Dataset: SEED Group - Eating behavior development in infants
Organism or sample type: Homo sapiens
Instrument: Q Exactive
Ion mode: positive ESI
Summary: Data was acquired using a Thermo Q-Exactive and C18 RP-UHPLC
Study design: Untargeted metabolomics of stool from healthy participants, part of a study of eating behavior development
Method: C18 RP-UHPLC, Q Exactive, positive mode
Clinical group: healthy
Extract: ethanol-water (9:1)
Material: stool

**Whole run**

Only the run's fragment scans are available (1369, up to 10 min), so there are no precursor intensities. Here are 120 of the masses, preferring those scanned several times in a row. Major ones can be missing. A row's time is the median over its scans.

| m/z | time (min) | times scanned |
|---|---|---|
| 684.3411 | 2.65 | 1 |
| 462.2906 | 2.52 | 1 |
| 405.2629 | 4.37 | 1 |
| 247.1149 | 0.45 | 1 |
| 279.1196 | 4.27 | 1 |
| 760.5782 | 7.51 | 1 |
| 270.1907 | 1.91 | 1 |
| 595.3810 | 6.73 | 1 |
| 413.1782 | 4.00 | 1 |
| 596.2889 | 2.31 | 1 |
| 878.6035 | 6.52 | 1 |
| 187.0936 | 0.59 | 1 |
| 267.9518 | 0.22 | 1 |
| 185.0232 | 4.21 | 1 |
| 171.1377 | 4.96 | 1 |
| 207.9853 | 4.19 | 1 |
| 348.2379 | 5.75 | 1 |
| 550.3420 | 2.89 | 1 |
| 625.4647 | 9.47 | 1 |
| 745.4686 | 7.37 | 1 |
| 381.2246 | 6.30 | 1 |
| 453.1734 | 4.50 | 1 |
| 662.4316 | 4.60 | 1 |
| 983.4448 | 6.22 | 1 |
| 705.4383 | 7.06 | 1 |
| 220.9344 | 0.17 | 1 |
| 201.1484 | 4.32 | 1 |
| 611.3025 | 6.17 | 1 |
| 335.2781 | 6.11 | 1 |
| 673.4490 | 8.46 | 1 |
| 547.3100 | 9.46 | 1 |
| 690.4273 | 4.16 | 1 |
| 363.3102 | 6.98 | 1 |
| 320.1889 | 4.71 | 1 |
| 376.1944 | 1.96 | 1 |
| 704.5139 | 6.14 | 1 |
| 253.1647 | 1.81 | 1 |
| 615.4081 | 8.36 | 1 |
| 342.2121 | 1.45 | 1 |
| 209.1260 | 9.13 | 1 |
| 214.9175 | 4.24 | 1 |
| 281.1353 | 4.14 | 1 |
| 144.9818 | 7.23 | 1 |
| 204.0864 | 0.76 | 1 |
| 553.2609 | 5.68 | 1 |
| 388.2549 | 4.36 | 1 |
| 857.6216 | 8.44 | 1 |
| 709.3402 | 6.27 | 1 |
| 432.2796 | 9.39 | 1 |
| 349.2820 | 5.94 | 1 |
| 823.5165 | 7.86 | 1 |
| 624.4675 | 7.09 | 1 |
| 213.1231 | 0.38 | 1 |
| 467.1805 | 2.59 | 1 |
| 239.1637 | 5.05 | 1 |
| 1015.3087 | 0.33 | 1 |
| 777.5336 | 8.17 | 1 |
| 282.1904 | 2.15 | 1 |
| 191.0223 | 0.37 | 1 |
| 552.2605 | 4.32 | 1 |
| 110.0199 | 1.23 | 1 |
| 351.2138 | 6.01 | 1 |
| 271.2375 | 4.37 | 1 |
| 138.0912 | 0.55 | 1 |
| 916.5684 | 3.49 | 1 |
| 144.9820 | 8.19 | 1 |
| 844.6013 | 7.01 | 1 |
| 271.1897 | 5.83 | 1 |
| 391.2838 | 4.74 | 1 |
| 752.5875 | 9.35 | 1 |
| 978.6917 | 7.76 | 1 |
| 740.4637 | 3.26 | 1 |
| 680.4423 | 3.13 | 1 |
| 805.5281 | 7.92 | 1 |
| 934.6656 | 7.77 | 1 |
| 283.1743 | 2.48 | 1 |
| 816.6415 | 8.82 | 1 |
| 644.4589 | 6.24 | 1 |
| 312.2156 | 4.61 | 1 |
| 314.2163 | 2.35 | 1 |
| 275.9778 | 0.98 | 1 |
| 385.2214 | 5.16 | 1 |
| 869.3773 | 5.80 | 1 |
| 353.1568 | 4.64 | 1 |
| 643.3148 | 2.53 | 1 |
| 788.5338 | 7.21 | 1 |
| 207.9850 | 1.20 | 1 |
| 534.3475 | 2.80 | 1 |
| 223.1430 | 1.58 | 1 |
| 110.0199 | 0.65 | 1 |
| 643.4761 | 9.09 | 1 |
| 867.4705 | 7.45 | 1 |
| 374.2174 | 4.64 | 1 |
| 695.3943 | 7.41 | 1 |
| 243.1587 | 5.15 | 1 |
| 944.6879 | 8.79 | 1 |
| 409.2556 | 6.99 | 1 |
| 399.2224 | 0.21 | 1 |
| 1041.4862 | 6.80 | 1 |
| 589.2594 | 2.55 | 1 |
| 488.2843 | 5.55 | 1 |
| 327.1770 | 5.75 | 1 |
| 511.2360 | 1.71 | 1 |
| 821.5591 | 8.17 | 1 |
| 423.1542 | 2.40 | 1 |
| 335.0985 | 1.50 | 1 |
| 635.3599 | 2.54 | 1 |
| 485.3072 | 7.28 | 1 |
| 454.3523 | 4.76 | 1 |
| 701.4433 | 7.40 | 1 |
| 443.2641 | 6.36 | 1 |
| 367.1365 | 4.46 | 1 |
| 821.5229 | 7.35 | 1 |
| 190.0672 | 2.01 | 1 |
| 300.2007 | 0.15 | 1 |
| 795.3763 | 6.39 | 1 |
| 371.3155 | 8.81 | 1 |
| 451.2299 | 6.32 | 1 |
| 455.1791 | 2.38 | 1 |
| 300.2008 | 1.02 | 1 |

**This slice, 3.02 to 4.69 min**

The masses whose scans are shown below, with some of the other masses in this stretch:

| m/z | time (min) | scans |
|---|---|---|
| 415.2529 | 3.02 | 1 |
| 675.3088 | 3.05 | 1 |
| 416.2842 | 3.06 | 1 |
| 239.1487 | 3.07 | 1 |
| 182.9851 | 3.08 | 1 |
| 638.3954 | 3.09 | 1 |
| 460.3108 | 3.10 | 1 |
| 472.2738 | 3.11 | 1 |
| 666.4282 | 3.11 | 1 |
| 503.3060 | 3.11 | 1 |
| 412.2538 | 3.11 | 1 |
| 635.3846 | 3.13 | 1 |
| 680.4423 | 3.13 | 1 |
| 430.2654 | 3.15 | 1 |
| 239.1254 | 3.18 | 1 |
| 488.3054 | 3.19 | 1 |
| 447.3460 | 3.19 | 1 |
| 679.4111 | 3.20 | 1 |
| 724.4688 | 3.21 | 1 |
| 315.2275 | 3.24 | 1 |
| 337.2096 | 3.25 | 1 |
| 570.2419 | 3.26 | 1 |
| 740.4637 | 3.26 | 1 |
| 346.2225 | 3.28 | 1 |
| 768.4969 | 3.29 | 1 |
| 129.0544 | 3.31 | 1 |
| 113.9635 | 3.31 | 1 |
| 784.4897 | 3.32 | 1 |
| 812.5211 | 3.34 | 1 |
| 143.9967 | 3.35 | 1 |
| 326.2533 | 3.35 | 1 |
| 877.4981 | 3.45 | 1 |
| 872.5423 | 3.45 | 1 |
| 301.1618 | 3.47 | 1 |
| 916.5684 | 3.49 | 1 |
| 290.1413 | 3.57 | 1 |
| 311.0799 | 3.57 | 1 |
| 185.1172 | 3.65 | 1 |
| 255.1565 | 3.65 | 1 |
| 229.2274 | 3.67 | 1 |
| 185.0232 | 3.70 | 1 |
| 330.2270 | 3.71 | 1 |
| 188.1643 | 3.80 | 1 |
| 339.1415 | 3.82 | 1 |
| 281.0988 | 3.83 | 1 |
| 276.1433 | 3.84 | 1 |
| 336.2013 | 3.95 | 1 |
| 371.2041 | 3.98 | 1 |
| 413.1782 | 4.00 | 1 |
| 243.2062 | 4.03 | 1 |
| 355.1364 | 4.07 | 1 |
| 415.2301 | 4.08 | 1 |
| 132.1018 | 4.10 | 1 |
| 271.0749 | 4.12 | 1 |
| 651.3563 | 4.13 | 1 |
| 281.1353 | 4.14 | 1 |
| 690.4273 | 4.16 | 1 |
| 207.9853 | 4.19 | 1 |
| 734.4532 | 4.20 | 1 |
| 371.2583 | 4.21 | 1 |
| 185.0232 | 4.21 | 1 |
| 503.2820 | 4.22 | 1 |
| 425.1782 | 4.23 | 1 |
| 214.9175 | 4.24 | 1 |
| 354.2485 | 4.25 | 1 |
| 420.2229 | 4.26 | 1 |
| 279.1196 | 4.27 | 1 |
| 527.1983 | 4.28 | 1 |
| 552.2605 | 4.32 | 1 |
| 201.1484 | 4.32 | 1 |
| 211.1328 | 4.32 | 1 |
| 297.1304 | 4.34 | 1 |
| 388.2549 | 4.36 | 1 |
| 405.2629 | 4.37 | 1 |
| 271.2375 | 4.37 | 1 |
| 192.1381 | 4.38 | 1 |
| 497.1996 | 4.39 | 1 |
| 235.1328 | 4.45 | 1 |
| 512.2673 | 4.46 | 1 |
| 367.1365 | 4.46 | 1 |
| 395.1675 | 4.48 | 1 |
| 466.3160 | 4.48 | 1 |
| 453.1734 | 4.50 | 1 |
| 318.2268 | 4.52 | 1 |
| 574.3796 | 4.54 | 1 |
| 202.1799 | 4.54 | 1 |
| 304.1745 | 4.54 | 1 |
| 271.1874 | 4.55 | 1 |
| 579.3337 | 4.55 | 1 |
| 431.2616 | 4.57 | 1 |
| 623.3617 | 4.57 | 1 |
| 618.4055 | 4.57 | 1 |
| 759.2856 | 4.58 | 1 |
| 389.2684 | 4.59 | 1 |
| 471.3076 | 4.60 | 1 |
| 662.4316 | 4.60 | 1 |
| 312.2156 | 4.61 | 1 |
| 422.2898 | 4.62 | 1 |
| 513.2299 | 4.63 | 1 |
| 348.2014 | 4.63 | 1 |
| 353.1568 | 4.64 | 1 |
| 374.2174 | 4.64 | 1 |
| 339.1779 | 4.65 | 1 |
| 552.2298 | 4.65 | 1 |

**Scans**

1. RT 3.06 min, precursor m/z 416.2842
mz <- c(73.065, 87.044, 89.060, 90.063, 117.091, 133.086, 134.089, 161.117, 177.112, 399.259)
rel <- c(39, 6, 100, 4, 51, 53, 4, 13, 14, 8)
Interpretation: [M+NH4]+ of C18H38O9, probably 3,6,9,12,15,18,21,24-octaoxahexacosan-1-ol, CCOCCOCCOCCOCCOCCOCCOCCOCCO. Likely class: Organooxygen compounds.
Fragment ions:
  399.259: C18H39O9+ (loss of NH3)
  177.112: C8H17O4+
  161.117: C8H17O3+
  117.091: C6H13O2+
  89.060: C4H9O2+
  87.044: C4H7O2+
  73.065: C4H9O+
Chance of each structure for C18H38O9 [M+NH4]+:
  3,6,9,12,15,18,21,24-octaoxahexacosan-1-ol, CCOCCOCCOCCOCCOCCOCCOCCOCCO 0.74
  none of these 0.26

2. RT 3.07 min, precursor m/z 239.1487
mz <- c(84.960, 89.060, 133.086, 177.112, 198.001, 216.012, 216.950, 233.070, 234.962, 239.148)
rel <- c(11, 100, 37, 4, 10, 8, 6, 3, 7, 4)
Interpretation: [M+H]+ of C10H22O6, probably pentaethylene glycol, OCCOCCOCCOCCOCCO. Likely class: Organooxygen compounds.
Fragment ions:
  239.148: precursor
  89.060: C4H9O2+
Chance of each structure for C10H22O6 [M+H]+:
  pentaethylene glycol, OCCOCCOCCOCCOCCO 0.87
  none of these 0.13

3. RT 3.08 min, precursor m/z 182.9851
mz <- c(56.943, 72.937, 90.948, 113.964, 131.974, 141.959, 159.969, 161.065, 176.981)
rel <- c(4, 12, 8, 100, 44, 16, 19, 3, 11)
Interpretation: Likely inorganic or metal-containing ion.

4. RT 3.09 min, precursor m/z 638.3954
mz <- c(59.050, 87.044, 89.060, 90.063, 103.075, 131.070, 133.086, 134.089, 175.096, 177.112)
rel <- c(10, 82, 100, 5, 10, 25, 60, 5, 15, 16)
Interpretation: Likely formula C27H56O15 ([M+NH4]+, ion C27H60NO15+).
Fragment ions:
  177.112: C8H17O4+
  175.096: C8H15O4+
  131.070: C6H11O3+
  103.075: C5H11O2+
  89.060: C4H9O2+
  87.044: C4H7O2+
  59.050: C3H7O+

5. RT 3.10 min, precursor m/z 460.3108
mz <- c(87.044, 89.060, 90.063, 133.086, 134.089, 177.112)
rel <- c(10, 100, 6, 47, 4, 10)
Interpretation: Likely formula C20H42O10 ([M+NH4]+, ion C20H46NO10+). Likely class: Organooxygen compounds.
Fragment ions:
  177.112: C8H17O4+
  89.060: C4H9O2+
  87.044: C4H7O2+
Chance of each structure for C20H42O10 [M+NH4]+:
  PEG-10EO, CCOCCOCCOCCOCCOCCOCCOCCOCCOCCO 0.50
  none of these 0.50

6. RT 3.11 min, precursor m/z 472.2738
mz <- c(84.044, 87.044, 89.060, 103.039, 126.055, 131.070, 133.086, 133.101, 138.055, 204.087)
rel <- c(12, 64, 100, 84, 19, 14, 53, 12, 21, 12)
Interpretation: Tentative composition C20H42NO11+.
Fragment ions:
  204.087: C8H14NO5+
  131.070: C6H11O3+
  103.039: C4H7O3+
  89.060: C4H9O2+
  87.044: C4H7O2+

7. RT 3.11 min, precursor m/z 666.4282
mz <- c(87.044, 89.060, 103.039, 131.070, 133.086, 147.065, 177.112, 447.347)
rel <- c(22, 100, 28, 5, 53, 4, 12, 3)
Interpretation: Likely formula C29H60O15 ([M+NH4]+, ion C29H64NO15+). Likely class: Organooxygen compounds.
Fragment ions:
  177.112: C8H17O4+
  131.070: C6H11O3+
  103.039: C4H7O3+
  89.060: C4H9O2+
  87.044: C4H7O2+
Chance of each structure for C29H60O15 [M+NH4]+:
  COCCOCCOCCOCCOCCOCCOCCOCCOCCOCCOCCOCCOCCOCCO 0.16
  OCCOCCOCCOCCOCCOCCOCCCOCCOCCOCCOCCOCCOCCOCCO (in silico) 0.06
  none of these 0.78

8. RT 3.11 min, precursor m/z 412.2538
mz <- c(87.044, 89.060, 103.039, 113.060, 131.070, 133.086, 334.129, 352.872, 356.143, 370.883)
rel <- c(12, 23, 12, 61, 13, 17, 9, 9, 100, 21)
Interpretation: By mass alone: 131.070 C6H11O3+, 113.060 C6H9O2+, 103.039 C4H7O3+, 89.060 C4H9O2+, 87.044 C4H7O2+. Possible markers: 89.060 (polyethylene glycol unit).

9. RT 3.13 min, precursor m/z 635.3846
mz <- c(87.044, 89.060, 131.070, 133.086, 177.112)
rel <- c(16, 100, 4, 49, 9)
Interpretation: [M+H]+ of C28H58O15, probably HO-PEG14-OH, OCCOCCOCCOCCOCCOCCOCCOCCOCCOCCOCCOCCOCCOCCO. Likely class: Organooxygen compounds.
Fragment ions:
  177.112: C8H17O4+
  89.060: C4H9O2+
  87.044: C4H7O2+
Chance of each structure for C28H58O15 [M+H]+:
  HO-PEG14-OH, OCCOCCOCCOCCOCCOCCOCCOCCOCCOCCOCCOCCOCCOCCO 0.83
  none of these 0.17

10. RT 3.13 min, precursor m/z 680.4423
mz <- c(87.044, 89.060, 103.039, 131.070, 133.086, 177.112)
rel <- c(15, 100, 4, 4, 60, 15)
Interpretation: Likely formula C30H62O15 ([M+NH4]+, ion C30H66NO15+). Likely class: Organooxygen compounds.
Fragment ions:
  177.112: C8H17O4+
  131.070: C6H11O3+
  89.060: C4H9O2+
  87.044: C4H7O2+
Chance of each structure for C30H62O15 [M+NH4]+:
  CCOCCOCCOCCOCCOCCOCCOCCOCCOCCOCCOCCOCCOCCOCCO 0.43
  OCCOCCOCCOCCOCCOCCOCCCCOCCOCCOCCOCCOCCOCCOCCO 0.17
  none of these 0.40

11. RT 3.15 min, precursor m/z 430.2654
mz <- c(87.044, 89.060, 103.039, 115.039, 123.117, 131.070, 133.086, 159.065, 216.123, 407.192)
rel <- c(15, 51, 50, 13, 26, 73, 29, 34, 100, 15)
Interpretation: Tentative composition C18H40NO10+. This scan alone may not settle the call.
Fragment ions:
  216.123: C10H18NO4+
  159.065: C7H11O4+
  131.070: C6H11O3+
  123.117: C9H15+
  115.039: C5H7O3+
  103.039: C4H7O3+
  89.060: C4H9O2+
  87.044: C4H7O2+

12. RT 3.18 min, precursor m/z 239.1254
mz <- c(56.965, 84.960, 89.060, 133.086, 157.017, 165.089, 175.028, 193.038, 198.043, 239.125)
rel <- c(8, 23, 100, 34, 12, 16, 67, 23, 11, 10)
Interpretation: Likely formula C11H20O4 ([M+Na]+, ion C11H20NaO4+). This scan alone may not settle the call.
Fragment ions:
  239.125: precursor
  165.089: C8H14NaO2+ (loss of C3H6O2)
  89.060: C4H9O2+

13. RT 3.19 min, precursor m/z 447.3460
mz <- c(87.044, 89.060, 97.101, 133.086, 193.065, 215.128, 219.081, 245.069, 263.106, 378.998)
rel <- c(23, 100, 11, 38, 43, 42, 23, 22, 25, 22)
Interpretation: By mass alone: 97.101 C7H13+, 89.060 C4H9O2+, 87.044 C4H7O2+. Possible markers: 89.060 (polyethylene glycol unit).

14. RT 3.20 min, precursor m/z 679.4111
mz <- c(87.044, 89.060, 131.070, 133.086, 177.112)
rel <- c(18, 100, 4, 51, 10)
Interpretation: [M+H]+ of C30H62O16, probably HO-PEG15-OH, OCCOCCOCCOCCOCCOCCOCCOCCOCCOCCOCCOCCOCCOCCOCCO. Likely class: Organooxygen compounds.
Fragment ions:
  177.112: C8H17O4+
  131.070: C6H11O3+
  89.060: C4H9O2+
  87.044: C4H7O2+
Chance of each structure for C30H62O16 [M+H]+:
  HO-PEG15-OH, OCCOCCOCCOCCOCCOCCOCCOCCOCCOCCOCCOCCOCCOCCOCCO 0.86
  none of these 0.14

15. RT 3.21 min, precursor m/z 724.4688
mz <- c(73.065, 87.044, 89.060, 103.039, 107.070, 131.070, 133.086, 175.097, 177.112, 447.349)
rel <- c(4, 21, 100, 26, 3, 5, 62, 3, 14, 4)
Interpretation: Tentative composition C32H70NO16+. Likely class: Organooxygen compounds.
Fragment ions:
  177.112: C8H17O4+
  131.070: C6H11O3+
  103.039: C4H7O3+
  89.060: C4H9O2+
  87.044: C4H7O2+

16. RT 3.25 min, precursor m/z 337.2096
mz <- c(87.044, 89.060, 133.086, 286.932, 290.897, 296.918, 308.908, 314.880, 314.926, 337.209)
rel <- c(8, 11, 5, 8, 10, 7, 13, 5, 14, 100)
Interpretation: Ion formula C16H30N2NaO4+; adduct and structure open. This ion alone may not settle the call.

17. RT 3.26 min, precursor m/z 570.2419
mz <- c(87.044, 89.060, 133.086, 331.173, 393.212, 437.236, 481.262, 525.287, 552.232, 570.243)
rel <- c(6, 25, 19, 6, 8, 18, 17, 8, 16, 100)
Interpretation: Neutral losses: H2O to 552.232. By mass alone: 89.060 C4H9O2+, 87.044 C4H7O2+. Possible markers: 89.060 (polyethylene glycol unit).

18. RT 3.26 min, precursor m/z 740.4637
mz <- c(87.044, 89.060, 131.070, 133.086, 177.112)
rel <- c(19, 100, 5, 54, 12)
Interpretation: [M+NH4]+ of C32H66O17, probably HO-PEG16-OH, OCCOCCOCCOCCOCCOCCOCCOCCOCCOCCOCCOCCOCCOCCOCCOCCO. Likely class: Organooxygen compounds.
Fragment ions:
  177.112: C8H17O4+
  131.070: C6H11O3+
  89.060: C4H9O2+
  87.044: C4H7O2+
Chance of each structure for C32H66O17 [M+NH4]+:
  HO-PEG16-OH, OCCOCCOCCOCCOCCOCCOCCOCCOCCOCCOCCOCCOCCOCCOCCOCCO 0.84
  none of these 0.16

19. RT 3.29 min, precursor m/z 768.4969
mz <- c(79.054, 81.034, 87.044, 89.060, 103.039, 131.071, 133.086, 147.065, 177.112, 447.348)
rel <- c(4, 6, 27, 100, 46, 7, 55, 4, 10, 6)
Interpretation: Likely formula C34H70O17 ([M+NH4]+, ion C34H74NO17+). This scan alone may not settle the call.
Fragment ions:
  177.112: C8H17O4+
  131.071: C6H11O3+
  103.039: C4H7O3+
  89.060: C4H9O2+
  87.044: C4H7O2+
  81.034: C5H5O+
  79.054: C6H7+

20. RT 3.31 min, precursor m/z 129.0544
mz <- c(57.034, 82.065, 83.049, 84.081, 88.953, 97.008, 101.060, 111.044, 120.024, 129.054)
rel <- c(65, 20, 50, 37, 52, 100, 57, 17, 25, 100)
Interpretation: Neutral losses: H2O to 111.044, CO to 101.060, CH2O2 to 83.049. By mass alone: 111.044 C6H7O2+, 101.060 C5H9O2+, 83.049 C5H7O+, 57.034 C3H5O+.

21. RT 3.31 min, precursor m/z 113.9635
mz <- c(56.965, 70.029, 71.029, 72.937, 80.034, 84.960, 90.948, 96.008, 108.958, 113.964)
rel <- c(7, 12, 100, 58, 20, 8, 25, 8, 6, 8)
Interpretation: Unknown.

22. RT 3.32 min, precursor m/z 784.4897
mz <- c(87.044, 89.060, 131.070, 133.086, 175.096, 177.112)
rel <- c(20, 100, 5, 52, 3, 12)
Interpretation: [M+NH4]+ of C34H70O18, probably HO-PEG17-OH, OCCOCCOCCOCCOCCOCCOCCOCCOCCOCCOCCOCCOCCOCCOCCOCCOCCO. Likely class: Organooxygen compounds.
Fragment ions:
  177.112: C8H17O4+
  131.070: C6H11O3+
  89.060: C4H9O2+
  87.044: C4H7O2+
Chance of each structure for C34H70O18 [M+NH4]+:
  HO-PEG17-OH, OCCOCCOCCOCCOCCOCCOCCOCCOCCOCCOCCOCCOCCOCCOCCOCCOCCO 0.87
  none of these 0.13

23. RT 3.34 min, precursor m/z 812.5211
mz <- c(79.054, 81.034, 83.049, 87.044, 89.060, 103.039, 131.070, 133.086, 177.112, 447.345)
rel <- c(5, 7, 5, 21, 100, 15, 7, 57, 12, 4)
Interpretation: Likely formula C36H74O18 ([M+NH4]+, ion C36H78NO18+). Likely class: Organooxygen compounds.
Fragment ions:
  177.112: C8H17O4+
  131.070: C6H11O3+
  103.039: C4H7O3+
  89.060: C4H9O2+
  87.044: C4H7O2+
  83.049: C5H7O+
  81.034: C5H5O+
  79.054: C6H7+

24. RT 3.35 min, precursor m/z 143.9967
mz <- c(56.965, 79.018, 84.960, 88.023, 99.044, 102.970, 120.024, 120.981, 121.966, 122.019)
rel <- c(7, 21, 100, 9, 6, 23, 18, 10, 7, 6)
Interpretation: Likely inorganic or metal-containing ion.

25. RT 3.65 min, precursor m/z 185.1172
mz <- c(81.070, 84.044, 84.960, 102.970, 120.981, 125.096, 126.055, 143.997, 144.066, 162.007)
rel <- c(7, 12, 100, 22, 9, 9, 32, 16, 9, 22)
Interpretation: Likely formula C10H16O3 ([M+H]+, ion C10H17O3+). Some main peaks are unassigned, so the spectrum may be mixed.

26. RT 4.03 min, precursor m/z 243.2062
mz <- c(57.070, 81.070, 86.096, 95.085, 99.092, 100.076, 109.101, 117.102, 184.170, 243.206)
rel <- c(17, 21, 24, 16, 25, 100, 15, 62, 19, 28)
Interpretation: Tentative formulas, best first: C13H27N2O2+ 0.44. By mass alone: 117.102 C5H13N2O+, 109.101 C8H13+, 100.076 C5H10NO+, 99.092 C5H11N2+, 95.085 C7H11+, 86.096 C5H12N+, 81.070 C6H9+, 57.070 C4H9+. Possible markers: 86.096 (leucine or isoleucine immonium).

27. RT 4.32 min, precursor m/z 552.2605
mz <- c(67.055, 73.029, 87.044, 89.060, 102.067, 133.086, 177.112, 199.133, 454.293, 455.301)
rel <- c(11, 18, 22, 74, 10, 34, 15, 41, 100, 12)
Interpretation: Likely formula C26H43NO8S ([M+Na]+, ion C26H43NNaO8S+). Likely class: Steroids and steroid derivatives.
Fragment ions:
  455.301: C25H43O7+ (loss of CNNaOS)
  454.293: C26H41NNaO4+ (loss of H2O4S)
  199.133: C11H19O3+
  177.112: C8H17O4+
  89.060: C4H9O2+
  87.044: C4H7O2+
  73.029: C3H5O2+
  67.055: C5H7+

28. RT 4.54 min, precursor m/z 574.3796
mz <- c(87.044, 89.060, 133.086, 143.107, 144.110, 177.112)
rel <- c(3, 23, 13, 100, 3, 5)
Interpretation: [M+NH4]+ of C26H52O12, probably CCCCCC(=O)OCCOCCOCCOCCOCCOCCOCCOCCOCCOCCO. Likely class: Fatty Acyls.
Fragment ions:
  177.112: C8H17O4+
  143.107: C8H15O2+
  89.060: C4H9O2+
Chance of each structure for C26H52O12 [M+NH4]+:
  CCCCCC(=O)OCCOCCOCCOCCOCCOCCOCCOCCOCCOCCO 0.73
  none of these 0.27

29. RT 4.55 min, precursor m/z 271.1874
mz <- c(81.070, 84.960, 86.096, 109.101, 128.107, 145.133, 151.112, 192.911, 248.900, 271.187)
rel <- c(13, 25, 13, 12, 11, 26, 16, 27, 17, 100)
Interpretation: By mass alone: 86.096 C5H12N+. Possible markers: 86.096 (leucine or isoleucine immonium).

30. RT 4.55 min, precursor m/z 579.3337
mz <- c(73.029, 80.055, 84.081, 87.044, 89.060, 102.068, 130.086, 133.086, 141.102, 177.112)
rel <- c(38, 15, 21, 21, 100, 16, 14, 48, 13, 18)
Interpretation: Appears at about the same time as scan 28, and together they fit one molecule, C26H52O12, as [M+NH4]+ there and [M+Na]+ here. Going by this scan only: By mass alone: 141.102 C7H13N2O+, 130.086 C6H12NO2+, 89.060 C4H9O2+, 87.044 C4H7O2+, 84.081 C5H10N+, 73.029 C3H5O2+. Possible markers: 89.060 (polyethylene glycol unit), 84.081 (lysine or pipecolate immonium).

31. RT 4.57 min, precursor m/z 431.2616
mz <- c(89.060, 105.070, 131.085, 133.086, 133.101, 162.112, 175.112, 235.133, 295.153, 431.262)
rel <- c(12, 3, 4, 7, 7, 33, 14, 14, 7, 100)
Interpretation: Tentative composition C20H40NaO8+. This ion alone may not settle the call.
Fragment ions:
  431.262: precursor
  235.133: C14H19O3+
  175.112: C12H15O+
  131.085: C10H11+
  105.070: C8H9+
  89.060: C4H9O2+

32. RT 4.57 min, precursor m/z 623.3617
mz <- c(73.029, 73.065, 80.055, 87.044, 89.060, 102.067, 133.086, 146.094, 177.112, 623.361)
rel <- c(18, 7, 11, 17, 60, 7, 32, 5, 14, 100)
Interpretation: [M+Na]+ of C28H56O13; best candidate, uncertain: CCCCCC(=O)OCCOCCOCCOCCOCCOCCOCCOCCOCCOCCOCCO. This ion alone may not settle the call.
Fragment ions:
  623.361: precursor
  177.112: C8H17O4+
  89.060: C4H9O2+
  87.044: C4H7O2+
  73.065: C4H9O+
  73.029: C3H5O2+

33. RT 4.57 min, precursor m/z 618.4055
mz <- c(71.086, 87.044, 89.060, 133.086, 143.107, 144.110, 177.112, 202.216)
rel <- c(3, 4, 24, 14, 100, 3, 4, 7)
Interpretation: Elutes with scan 32, and the two masses fit one molecule, C28H56O13, as [M+Na]+ there and [M+NH4]+ here. [M+NH4]+ of C28H56O13, probably CCCCCC(=O)OCCOCCOCCOCCOCCOCCOCCOCCOCCOCCOCCO.
Fragment ions:
  202.216: C12H28NO+
  143.107: C8H15O2+
  89.060: C4H9O2+
  87.044: C4H7O2+
Chance of each structure for C28H56O13 [M+NH4]+:
  CCCCCC(=O)OCCOCCOCCOCCOCCOCCOCCOCCOCCOCCOCCO 0.72
  CCC(C)(C)C(=O)OCCOCCOCCOCCOCCOCCOCCOCCOCCOCCOCCO 0.03
  none of these 0.25

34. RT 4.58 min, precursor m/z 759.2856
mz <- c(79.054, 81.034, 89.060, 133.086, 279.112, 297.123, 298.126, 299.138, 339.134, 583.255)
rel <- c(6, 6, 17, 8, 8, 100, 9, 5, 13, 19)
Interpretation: Likely formula C39H42N4O12 ([M+H]+, ion C39H43N4O12+). Likely class: Tetrapyrroles and derivatives.
Fragment ions:
  583.255: C33H35N4O6+
  339.134: C19H19N2O4+
  299.138: C17H19N2O3+
  297.123: C17H17N2O3+
  279.112: C17H15N2O2+
  89.060: C4H9O2+
  81.034: C5H5O+
  79.054: C6H7+

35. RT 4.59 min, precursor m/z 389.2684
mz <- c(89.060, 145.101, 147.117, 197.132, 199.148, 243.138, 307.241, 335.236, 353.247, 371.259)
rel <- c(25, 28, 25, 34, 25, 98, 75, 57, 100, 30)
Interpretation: [M+H-H2O]+ of C24H38O5, probably 3-alpha-7-beta-12-keto, CC(CCC(=O)O)C1CCC2C3C(O)CC4CC(O)CCC4(C)C3CC(=O)C12C. Likely class: Steroids and steroid derivatives.
Fragment ions:
  371.259: C24H35O3+ (loss of H2O)
  353.247: C24H33O2+ (loss of 2 H2O)
  335.236: C24H31O+ (loss of 3 H2O)
  307.241: C23H31+
  243.138: C16H19O2+
  199.148: C15H19+
  197.132: C15H17+
  147.117: C11H15+
  145.101: C11H13+
Chance of each structure:
  3-alpha-7-beta-12-keto, CC(CCC(=O)O)C1CCC2C3C(O)CC4CC(O)CCC4(C)C3CC(=O)C12C as [M+H-H2O]+ 0.70
  3alpha-Hydroxy-12-oxo-5beta-chol-8(14)-en-24-oic Acid, CC(CCC(=O)O)C1CCC2=C3CCC4CC(O)CCC4(C)C3CC(=O)C21C as [M+H]+ 0.09
  none of these 0.21

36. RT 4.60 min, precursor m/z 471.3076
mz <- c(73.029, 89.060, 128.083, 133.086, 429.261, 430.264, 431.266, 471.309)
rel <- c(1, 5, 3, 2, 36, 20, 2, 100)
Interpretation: Tentative composition C24H43N2O7+. This scan alone may not settle the call.
Fragment ions:
  471.309: precursor
  429.261: C21H37N2O7+ (loss of C3H6)

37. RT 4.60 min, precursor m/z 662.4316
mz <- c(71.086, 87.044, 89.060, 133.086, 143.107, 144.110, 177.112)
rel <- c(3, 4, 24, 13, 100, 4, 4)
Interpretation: [M+NH4]+ of C30H60O14, probably CCCCCC(=O)OCCOCCOCCOCCOCCOCCOCCOCCOCCOCCOCCOCCO. Likely class: Fatty Acyls.
Fragment ions:
  143.107: C8H15O2+
  89.060: C4H9O2+
Chance of each structure for C30H60O14 [M+NH4]+:
  CCCCCC(=O)OCCOCCOCCOCCOCCOCCOCCOCCOCCOCCOCCOCCO 0.74
  none of these 0.26

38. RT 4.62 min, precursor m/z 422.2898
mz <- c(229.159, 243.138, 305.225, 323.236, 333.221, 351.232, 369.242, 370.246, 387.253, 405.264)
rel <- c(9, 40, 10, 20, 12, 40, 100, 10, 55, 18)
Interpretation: [M+NH4]+ of C24H36O5; a weak lead is 3a-7,12-diketo-cholanic-acid, CC(CCC(=O)O)C1CCC2C3C(=O)CC4CC(O)CCC4(C)C3CC(=O)C12C or something close to it. Likely class: Steroids and steroid derivatives.
Fragment ions:
  405.264: C24H37O5+ (loss of NH3)
  387.253: C24H35O4+ (loss of H2O + NH3)
  369.242: C24H33O3+ (loss of 2 H2O + NH3)
  351.232: C24H31O2+
  333.221: C24H29O+
  323.236: C23H31O+
  305.225: C23H29+
  229.159: C16H21O+
Chance of each structure for C24H36O5 [M+NH4]+:
  3a-7,12-diketo-cholanic-acid, CC(CCC(=O)O)C1CCC2C3C(=O)CC4CC(O)CCC4(C)C3CC(=O)C12C 0.46
  none of these 0.54

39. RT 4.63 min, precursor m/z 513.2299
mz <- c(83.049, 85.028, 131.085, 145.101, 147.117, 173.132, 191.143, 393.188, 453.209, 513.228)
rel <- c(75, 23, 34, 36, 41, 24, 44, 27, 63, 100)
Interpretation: Likely formula C23H38O11 ([M+Na]+, ion C23H38NaO11+). This ion alone may not settle the call.
Fragment ions:
  513.228: precursor
  453.209: C21H34NaO9+ (loss of C2H4O2)
  393.188: C19H30NaO7+
  191.143: C13H19O+
  173.132: C13H17+
  147.117: C11H15+
  145.101: C11H13+
  131.085: C10H11+
  85.028: C4H5O2+
  83.049: C5H7O+

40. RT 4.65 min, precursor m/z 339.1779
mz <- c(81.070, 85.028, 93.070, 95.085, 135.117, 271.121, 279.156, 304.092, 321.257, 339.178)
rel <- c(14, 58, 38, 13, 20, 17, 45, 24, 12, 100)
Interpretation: Likely formula C16H28O6 ([M+Na]+, ion C16H28NaO6+). This scan alone may not settle the call.
Fragment ions:
  339.178: precursor
  279.156: C14H24NaO4+ (loss of C2H4O2)
  135.117: C10H15+
  95.085: C7H11+
  93.070: C7H9+
  85.028: C4H5O2+
  81.070: C6H9+

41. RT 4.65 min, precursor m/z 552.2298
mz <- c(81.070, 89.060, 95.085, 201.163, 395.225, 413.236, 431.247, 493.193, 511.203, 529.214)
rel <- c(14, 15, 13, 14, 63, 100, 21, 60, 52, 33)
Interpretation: By mass alone: 95.085 C7H11+, 89.060 C4H9O2+, 81.070 C6H9+. Possible markers: 89.060 (polyethylene glycol unit).

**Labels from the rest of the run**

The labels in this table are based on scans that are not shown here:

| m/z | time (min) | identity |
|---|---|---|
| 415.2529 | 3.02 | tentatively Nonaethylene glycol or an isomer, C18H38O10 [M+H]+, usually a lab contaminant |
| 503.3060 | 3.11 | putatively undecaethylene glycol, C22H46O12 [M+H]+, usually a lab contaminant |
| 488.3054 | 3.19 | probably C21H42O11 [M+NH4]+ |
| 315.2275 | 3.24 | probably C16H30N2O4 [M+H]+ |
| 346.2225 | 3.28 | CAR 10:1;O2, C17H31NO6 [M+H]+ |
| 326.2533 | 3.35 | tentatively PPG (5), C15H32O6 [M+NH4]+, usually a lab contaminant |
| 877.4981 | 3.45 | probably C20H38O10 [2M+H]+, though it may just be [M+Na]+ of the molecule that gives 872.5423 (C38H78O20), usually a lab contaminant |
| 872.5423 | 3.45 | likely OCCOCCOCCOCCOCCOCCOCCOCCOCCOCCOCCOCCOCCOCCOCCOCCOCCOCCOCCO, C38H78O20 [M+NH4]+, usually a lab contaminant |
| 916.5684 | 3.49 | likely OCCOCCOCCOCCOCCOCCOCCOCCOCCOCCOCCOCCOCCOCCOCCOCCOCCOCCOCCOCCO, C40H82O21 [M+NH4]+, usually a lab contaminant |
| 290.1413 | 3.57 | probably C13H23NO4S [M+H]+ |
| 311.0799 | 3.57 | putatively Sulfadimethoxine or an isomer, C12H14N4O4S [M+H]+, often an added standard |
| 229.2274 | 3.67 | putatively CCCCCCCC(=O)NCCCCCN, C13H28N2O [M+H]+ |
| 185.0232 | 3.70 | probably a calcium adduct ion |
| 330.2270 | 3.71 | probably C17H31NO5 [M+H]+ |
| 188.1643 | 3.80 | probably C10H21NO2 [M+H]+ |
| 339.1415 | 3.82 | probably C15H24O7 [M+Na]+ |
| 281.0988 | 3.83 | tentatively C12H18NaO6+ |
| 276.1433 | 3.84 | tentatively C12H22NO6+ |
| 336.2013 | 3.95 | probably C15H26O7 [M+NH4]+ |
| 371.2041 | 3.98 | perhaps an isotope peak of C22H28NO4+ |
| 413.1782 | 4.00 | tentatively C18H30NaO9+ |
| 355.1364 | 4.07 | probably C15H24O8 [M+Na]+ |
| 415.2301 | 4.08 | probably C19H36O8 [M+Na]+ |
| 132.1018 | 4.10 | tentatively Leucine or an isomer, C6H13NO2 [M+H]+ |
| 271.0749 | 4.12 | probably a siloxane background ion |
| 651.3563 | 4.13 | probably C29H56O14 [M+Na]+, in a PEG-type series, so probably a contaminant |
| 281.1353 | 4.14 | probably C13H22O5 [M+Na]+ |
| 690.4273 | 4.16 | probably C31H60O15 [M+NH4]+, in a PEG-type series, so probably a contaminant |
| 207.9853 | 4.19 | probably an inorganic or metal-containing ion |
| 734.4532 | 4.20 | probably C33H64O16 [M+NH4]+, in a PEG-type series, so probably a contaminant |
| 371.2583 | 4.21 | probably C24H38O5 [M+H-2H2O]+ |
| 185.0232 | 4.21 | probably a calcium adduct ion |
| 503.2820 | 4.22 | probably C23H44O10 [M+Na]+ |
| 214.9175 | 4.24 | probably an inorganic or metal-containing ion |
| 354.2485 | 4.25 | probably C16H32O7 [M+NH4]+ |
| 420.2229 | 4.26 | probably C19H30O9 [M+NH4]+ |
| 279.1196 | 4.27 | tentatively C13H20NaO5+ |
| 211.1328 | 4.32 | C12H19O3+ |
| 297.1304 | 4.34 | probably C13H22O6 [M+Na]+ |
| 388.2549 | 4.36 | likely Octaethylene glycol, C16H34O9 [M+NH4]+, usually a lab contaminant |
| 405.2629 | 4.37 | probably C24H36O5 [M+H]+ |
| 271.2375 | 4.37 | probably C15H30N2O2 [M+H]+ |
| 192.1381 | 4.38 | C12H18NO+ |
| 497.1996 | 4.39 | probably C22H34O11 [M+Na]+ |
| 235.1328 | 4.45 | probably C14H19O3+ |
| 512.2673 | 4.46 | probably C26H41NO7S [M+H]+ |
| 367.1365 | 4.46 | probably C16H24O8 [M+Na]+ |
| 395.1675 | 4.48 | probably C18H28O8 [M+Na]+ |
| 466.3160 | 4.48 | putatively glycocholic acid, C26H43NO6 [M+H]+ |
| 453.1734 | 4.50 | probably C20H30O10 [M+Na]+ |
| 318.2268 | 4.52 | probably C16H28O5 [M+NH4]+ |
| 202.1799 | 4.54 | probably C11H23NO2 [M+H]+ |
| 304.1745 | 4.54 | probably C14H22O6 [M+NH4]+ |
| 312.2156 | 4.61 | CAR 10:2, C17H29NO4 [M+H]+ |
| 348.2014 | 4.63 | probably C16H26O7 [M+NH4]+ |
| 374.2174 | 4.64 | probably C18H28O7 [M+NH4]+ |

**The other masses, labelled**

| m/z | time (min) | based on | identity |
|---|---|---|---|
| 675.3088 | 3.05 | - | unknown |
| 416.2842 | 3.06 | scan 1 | likely 3,6,9,12,15,18,21,24-octaoxahexacosan-1-ol, C18H38O9 [M+NH4]+, usually a lab contaminant |
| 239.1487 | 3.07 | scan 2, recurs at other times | likely pentaethylene glycol, C10H22O6 [M+H]+, usually a lab contaminant (perhaps background, or a peak's tail) |
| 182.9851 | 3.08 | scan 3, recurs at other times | probably an inorganic or metal-containing ion (perhaps background, or a peak's tail) |
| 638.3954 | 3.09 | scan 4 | probably C27H56O15 [M+NH4]+, in a PEG-type series, so probably a contaminant |
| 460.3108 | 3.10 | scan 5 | probably C20H42O10 [M+NH4]+, in a PEG-type series, so probably a contaminant |
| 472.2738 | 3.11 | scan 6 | tentatively C20H42NO11+ |
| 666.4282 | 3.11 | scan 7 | probably C29H60O15 [M+NH4]+, in a PEG-type series, so probably a contaminant |
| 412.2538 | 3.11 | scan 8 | unknown |
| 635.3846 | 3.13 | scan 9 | likely HO-PEG14-OH, C28H58O15 [M+H]+, usually a lab contaminant |
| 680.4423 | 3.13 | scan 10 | probably C30H62O15 [M+NH4]+, in a PEG-type series, so probably a contaminant |
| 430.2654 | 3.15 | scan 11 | tentatively C18H40NO10+ |
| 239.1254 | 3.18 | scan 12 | probably C11H20O4 [M+Na]+ |
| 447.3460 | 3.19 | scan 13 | unknown |
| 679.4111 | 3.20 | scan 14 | likely HO-PEG15-OH, C30H62O16 [M+H]+, usually a lab contaminant |
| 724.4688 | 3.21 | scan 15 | tentatively C32H70NO16+, in a PEG-type series, so probably a contaminant |
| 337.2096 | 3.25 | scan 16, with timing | probably [M+Na]+ of the molecule that gives 315.2275 (C16H30N2O4) |
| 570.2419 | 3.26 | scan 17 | unknown |
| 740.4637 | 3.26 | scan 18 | likely HO-PEG16-OH, C32H66O17 [M+NH4]+, usually a lab contaminant |
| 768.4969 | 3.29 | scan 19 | probably C34H70O17 [M+NH4]+, in a PEG-type series, so probably a contaminant |
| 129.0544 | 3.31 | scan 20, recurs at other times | unknown (perhaps background, or a peak's tail) |
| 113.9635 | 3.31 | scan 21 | unknown |
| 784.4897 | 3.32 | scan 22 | likely HO-PEG17-OH, C34H70O18 [M+NH4]+, usually a lab contaminant |
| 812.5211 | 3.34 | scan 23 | probably C36H74O18 [M+NH4]+, in a PEG-type series, so probably a contaminant |
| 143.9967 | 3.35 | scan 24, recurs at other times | probably an inorganic or metal-containing ion (perhaps background, or a peak's tail) |
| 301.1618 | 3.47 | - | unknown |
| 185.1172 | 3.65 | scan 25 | probably C10H16O3 [M+H]+ (the spectrum may be mixed) |
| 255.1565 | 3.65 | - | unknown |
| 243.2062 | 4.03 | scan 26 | unknown |
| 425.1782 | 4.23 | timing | probably [M+Na]+ of the molecule that gives 420.2229 (C19H30O9) |
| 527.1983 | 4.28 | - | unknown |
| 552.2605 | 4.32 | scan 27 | probably C26H43NO8S [M+Na]+ |
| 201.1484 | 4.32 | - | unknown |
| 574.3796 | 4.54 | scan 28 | likely CCCCCC(=O)OCCOCCOCCOCCOCCOCCOCCOCCOCCOCCO, C26H52O12 [M+NH4]+, usually a lab contaminant |
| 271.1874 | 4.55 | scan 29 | unknown |
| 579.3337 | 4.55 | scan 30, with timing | probably [M+Na]+ of the molecule that gives 574.3796 (likely CCCCCC(=O)OCCOCCOCCOCCOCCOCCOCCOCCOCCOCCO), usually a lab contaminant |
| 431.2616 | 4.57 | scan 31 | tentatively C20H40NaO8+ |
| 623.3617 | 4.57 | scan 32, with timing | probably [M+Na]+ of the molecule that gives 618.4055 (likely CCCCCC(=O)OCCOCCOCCOCCOCCOCCOCCOCCOCCOCCOCCO), usually a lab contaminant |
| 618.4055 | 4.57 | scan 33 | likely CCCCCC(=O)OCCOCCOCCOCCOCCOCCOCCOCCOCCOCCOCCO, C28H56O13 [M+NH4]+, usually a lab contaminant |
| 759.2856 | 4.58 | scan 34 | probably C39H42N4O12 [M+H]+ |
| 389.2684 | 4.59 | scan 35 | likely 3-alpha-7-beta-12-keto, C24H38O5 [M+H-H2O]+ |
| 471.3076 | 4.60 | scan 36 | tentatively C24H43N2O7+ |
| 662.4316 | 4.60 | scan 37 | likely CCCCCC(=O)OCCOCCOCCOCCOCCOCCOCCOCCOCCOCCOCCOCCO, C30H60O14 [M+NH4]+, usually a lab contaminant |
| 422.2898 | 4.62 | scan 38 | tentatively 3a-7,12-diketo-cholanic-acid or an isomer, C24H36O5 [M+NH4]+ |
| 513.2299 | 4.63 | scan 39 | probably C23H38O11 [M+Na]+ |
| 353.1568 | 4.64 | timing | probably [M+Na]+ of the molecule that gives 348.2014 (C16H26O7) |
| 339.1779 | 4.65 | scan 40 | probably C16H28O6 [M+Na]+ |
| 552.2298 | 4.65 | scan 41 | unknown |

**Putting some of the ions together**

- At 3.24 min, 2 masses probably come from one molecule, C16H30N2O4: 315.2275 [M+H]+ and 337.2096 [M+Na]+.
- At 4.26 min, 2 masses probably come from one molecule, C19H30O9: 420.2229 [M+NH4]+ and 425.1782 [M+Na]+.
- At 4.54 min, 2 masses probably come from one molecule, likely CCCCCC(=O)OCCOCCOCCOCCOCCOCCOCCOCCOCCOCCO (C26H52O12), usually a lab contaminant: 574.3796 [M+NH4]+ and 579.3337 [M+Na]+.
- At 4.57 min, 2 masses probably come from one molecule, likely CCCCCC(=O)OCCOCCOCCOCCOCCOCCOCCOCCOCCOCCOCCO (C28H56O13), usually a lab contaminant: 618.4055 [M+NH4]+ and 623.3617 [M+Na]+.
- At 4.63 min, 2 masses probably come from one molecule, C16H26O7: 348.2014 [M+NH4]+ and 353.1568 [M+Na]+.